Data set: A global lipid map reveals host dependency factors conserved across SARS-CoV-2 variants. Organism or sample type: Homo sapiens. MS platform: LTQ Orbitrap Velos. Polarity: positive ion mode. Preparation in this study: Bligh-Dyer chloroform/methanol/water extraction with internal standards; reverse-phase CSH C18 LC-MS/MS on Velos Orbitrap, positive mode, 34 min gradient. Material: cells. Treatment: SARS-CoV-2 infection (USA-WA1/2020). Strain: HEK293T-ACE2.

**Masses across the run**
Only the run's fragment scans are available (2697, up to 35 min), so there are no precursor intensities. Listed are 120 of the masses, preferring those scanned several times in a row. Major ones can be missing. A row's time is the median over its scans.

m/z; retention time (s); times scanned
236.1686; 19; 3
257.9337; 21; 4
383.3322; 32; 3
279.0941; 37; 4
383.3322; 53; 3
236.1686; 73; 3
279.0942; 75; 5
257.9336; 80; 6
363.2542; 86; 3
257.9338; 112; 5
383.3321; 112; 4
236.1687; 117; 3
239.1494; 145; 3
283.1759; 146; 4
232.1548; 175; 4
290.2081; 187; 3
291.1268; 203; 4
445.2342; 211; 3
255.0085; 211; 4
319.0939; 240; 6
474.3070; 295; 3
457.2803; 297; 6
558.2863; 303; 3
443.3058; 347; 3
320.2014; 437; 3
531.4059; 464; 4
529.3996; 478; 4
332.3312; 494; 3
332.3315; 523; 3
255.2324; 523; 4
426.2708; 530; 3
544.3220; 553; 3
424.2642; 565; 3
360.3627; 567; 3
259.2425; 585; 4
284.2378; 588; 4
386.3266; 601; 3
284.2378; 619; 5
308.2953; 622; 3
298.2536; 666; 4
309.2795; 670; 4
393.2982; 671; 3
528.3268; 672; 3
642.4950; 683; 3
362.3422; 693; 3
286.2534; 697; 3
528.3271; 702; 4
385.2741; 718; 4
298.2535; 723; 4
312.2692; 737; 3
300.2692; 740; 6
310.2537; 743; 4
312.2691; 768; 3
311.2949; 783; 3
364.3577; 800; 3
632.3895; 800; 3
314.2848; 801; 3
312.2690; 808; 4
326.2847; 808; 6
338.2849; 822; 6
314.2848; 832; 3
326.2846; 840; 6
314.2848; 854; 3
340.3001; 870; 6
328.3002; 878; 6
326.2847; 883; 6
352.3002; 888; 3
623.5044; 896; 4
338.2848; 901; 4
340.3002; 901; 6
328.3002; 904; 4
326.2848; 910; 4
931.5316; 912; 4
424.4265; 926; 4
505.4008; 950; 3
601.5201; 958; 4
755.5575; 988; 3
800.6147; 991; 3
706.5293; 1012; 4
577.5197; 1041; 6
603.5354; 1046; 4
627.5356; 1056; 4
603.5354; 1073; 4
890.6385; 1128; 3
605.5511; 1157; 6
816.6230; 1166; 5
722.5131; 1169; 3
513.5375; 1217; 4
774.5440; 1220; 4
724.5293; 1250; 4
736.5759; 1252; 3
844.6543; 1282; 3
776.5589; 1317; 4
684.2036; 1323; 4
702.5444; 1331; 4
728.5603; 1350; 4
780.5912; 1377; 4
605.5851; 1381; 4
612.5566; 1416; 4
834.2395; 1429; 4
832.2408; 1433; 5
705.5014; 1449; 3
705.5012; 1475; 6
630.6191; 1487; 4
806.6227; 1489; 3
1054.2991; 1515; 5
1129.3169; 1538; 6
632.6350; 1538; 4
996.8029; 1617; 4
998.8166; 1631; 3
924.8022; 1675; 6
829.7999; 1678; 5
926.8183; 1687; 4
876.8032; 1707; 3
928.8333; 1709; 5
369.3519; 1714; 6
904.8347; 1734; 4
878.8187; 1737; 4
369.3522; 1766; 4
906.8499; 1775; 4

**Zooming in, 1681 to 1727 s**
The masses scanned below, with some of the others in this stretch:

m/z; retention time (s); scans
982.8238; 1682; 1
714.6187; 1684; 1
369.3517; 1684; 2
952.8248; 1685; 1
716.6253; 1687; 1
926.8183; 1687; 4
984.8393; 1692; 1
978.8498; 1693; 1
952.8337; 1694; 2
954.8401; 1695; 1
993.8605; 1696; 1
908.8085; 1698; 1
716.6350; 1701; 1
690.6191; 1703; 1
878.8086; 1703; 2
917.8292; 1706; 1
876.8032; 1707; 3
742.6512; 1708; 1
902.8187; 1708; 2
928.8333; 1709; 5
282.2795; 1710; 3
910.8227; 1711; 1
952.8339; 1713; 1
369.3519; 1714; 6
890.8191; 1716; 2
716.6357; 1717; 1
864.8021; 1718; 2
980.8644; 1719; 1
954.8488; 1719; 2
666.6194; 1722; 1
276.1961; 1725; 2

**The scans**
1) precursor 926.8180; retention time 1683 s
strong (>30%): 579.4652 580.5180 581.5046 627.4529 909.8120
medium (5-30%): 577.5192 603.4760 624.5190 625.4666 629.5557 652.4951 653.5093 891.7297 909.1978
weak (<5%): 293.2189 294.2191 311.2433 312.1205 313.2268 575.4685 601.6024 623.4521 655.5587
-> The ion is C59H108NO6+.

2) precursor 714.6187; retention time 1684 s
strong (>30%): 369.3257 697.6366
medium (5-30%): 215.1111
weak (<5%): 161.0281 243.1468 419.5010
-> Best ion formula, uncertain: C49H80NO2+. A better scan would help confirm this. Much of the strong signal is not assigned to this ion.

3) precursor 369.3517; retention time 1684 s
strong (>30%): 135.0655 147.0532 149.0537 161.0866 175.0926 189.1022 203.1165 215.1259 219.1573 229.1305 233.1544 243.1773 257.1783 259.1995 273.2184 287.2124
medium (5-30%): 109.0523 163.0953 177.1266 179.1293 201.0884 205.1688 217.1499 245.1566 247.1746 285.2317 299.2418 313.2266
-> The ion is C27H45+. A better scan would help confirm this. Much of the strong signal is not assigned to this ion.

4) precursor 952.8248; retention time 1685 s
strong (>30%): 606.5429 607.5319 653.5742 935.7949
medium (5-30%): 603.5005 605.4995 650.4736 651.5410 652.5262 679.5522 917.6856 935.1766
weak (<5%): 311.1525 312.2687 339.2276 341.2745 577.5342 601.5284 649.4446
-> Best ion formula, uncertain: C61H108NO6+. The selected precursor is its M+2 isotope peak. Estimated probability 0.66.

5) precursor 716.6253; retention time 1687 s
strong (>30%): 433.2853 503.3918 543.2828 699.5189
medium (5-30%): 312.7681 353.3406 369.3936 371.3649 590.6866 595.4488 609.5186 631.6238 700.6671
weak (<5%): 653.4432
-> Best ion formula, uncertain: C49H80NO2+. The selected precursor is its M+2 isotope peak.

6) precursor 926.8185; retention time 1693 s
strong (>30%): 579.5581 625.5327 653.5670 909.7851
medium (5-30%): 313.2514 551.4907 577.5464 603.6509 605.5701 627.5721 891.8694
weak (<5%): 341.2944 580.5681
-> The ion is C59H108NO6+.

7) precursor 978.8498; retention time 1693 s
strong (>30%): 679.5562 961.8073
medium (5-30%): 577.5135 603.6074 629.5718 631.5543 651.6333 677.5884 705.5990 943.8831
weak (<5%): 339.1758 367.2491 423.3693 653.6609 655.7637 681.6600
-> The ion is C63H112NO6+.

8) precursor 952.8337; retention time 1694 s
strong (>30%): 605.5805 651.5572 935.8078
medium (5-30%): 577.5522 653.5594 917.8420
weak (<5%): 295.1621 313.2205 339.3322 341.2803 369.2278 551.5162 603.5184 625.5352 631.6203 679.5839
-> Best ion formula, uncertain: C61H110NO6+. A better scan would help confirm this. Estimated probability 0.83.
Peak assignments: 651.5572 C40H75O6+ | 935.8078 C61H107O6+ (NH3 lost)

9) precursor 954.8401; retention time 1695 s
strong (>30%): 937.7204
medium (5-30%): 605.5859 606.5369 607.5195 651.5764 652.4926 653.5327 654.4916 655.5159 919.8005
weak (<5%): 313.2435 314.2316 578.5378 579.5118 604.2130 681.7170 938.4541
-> Best ion formula, uncertain: C61H110NO6+. The selected precursor is its M+2 isotope peak.

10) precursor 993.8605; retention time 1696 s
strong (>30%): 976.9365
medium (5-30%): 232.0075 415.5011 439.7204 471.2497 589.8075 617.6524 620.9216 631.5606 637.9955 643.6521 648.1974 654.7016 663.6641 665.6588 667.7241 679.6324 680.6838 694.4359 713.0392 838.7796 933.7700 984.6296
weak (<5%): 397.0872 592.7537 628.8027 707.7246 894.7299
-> Best ion formula, uncertain: C63H113N2O6+. This ion alone may not settle the call.

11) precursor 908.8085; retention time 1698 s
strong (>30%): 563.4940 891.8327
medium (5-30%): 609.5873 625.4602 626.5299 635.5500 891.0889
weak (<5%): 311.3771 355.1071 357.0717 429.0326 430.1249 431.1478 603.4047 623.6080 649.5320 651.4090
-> Best ion formula, uncertain: C59H106NO5+. A better scan would help confirm this. Estimated probability 0.70.
Peak assignments: 563.4940 C35H65NO4+• | 609.5873 C42H75NO+• | 626.5299 C41H70O4+• | 635.5500 C39H73NO5+•

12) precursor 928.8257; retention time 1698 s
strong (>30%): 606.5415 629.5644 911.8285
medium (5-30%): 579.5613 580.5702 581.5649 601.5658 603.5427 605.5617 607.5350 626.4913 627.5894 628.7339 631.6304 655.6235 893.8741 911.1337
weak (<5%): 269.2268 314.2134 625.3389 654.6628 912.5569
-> Best ion formula, uncertain: C59H108NO6+. The selected precursor is its M+2 isotope peak.

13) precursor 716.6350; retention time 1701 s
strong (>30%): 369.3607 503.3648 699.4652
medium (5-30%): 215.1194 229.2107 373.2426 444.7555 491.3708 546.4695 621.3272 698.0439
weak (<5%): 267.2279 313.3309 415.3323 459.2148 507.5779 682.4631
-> Best ion formula, uncertain: C49H82NO2+. A better scan would help confirm this.

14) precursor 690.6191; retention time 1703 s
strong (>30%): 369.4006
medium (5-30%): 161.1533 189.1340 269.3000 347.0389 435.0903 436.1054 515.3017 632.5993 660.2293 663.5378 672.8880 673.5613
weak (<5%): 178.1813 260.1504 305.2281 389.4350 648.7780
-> Best ion formula, uncertain: C47H80NO2+. A better scan would help confirm this. Much of the strong signal is not assigned to this ion.

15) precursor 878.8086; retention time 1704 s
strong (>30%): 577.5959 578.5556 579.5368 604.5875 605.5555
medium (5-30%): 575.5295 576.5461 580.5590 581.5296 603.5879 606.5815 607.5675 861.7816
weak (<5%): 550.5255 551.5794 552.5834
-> Best ion formula, uncertain: C55H106NO6+. The selected precursor is its M+2 isotope peak.

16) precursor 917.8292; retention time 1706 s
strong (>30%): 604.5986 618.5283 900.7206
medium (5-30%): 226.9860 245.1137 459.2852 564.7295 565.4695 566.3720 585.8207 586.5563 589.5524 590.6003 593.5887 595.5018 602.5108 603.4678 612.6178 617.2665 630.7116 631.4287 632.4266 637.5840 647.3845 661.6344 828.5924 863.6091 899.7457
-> Best ion formula, uncertain: C57H109N2O6+. This ion alone may not settle the call.

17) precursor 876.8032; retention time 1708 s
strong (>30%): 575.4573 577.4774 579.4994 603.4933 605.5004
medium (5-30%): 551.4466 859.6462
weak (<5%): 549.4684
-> Best ion formula, uncertain: C55H106NO6+.

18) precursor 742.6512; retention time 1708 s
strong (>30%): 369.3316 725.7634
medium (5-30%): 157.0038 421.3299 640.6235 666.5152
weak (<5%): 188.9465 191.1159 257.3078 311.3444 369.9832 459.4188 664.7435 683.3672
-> Best ion formula, uncertain: C51H84NO2+. A better scan would help confirm this. Much of the strong signal is not assigned to this ion.

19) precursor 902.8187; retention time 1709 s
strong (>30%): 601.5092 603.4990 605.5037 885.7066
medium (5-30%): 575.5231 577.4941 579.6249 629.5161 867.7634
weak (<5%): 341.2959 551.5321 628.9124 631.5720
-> The ion is C57H108NO6+. Estimated probability 0.99.
Peak assignments: 601.5092 C38H67NO4+• | 603.4990 C38H67O5+ | 605.5037 C37H67NO5+•

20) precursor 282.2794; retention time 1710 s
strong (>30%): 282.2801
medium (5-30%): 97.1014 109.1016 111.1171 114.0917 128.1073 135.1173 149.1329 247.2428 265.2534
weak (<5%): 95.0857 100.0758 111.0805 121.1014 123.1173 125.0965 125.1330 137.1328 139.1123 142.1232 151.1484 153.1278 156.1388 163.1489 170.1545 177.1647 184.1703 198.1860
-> Tentatively the lipid FA 18:1 amide (C18H35NO, [M+H]+). Estimated probability 0.61.
Peak assignments: 95.0857 C7H11+ (C11H25NO lost) | 97.1014 C7H13+ (C11H23NO lost) | 100.0758 C5H10NO+ (C13H26 lost) | 109.1016 C8H13+ (C10H23NO lost) | 111.0805 C7H11O+ (C11H25N lost) | 111.1171 C8H15+ (C10H21NO lost) | 114.0917 C6H12NO+ (C12H24 lost) | 121.1014 C9H13+ | 123.1173 C9H15+ (C9H21NO lost) | 125.0965 C8H13O+ (C10H23N lost) | 125.1330 C9H17+ (C9H19NO lost) | 128.1073 C7H14NO+ (C11H22 lost) | 135.1173 C10H15+ | 137.1328 C10H17+ (C8H19NO lost) | 139.1123 C9H15O+ (C9H21N lost) | 142.1232 C8H16NO+ (C10H20 lost) | 149.1329 C11H17+ | 151.1484 C11H19+ (C7H17NO lost) | 153.1278 C10H17O+ (C8H19N lost) | 156.1388 C9H18NO+ (C9H18 lost) | 170.1545 C10H20NO+ (C8H16 lost) | 184.1703 C11H22NO+ (C7H14 lost) | 198.1860 C12H24NO+ (C6H12 lost) | 247.2428 C18H31+ (H2O + NH3 lost) | 265.2534 C18H33O+ (NH3 lost) | 282.2801 C18H36NO+ (precursor)

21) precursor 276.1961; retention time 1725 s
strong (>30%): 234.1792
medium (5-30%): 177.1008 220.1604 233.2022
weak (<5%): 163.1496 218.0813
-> The ion is C17H26NO2+. A better scan would help confirm this. Much of the strong signal is not assigned to this ion.

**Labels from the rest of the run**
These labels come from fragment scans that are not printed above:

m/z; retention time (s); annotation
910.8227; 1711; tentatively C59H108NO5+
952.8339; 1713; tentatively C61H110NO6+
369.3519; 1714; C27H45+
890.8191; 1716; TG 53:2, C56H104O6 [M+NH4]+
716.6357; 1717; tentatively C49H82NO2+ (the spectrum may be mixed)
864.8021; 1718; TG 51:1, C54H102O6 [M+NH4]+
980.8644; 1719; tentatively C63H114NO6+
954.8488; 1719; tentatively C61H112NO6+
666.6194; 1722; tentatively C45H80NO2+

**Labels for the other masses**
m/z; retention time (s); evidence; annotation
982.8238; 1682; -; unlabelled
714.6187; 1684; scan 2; tentatively C49H80NO2+ (the spectrum may be mixed)
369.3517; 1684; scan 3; probably C27H45+ (the spectrum may be mixed)
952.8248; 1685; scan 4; perhaps an isotope peak of C61H108NO6+
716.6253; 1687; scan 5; perhaps an isotope peak of C49H80NO2+
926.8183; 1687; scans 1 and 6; probably C59H108NO6+
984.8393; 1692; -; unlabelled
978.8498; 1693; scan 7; probably C63H112NO6+
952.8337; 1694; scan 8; tentatively C61H110NO6+
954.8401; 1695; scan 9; perhaps an isotope peak of C61H110NO6+
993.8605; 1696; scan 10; tentatively C63H113N2O6+
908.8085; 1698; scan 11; tentatively C59H106NO5+
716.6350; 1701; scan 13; tentatively C49H82NO2+
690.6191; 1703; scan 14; tentatively C47H80NO2+ (the spectrum may be mixed)
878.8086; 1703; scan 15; perhaps an isotope peak of C55H106NO6+
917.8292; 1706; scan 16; tentatively C57H109N2O6+
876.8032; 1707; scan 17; tentatively C55H106NO6+
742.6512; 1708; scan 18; tentatively C51H84NO2+ (the spectrum may be mixed)
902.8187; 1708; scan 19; C57H108NO6+
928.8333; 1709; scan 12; perhaps an isotope peak of C59H108NO6+
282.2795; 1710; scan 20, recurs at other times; tentatively FA 18:1 amide, C18H35NO [M+H]+, usually a lab contaminant (perhaps background, or a peak's tail)
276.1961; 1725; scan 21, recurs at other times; probably C17H26NO2+ (the spectrum may be mixed) (perhaps background, or a peak's tail)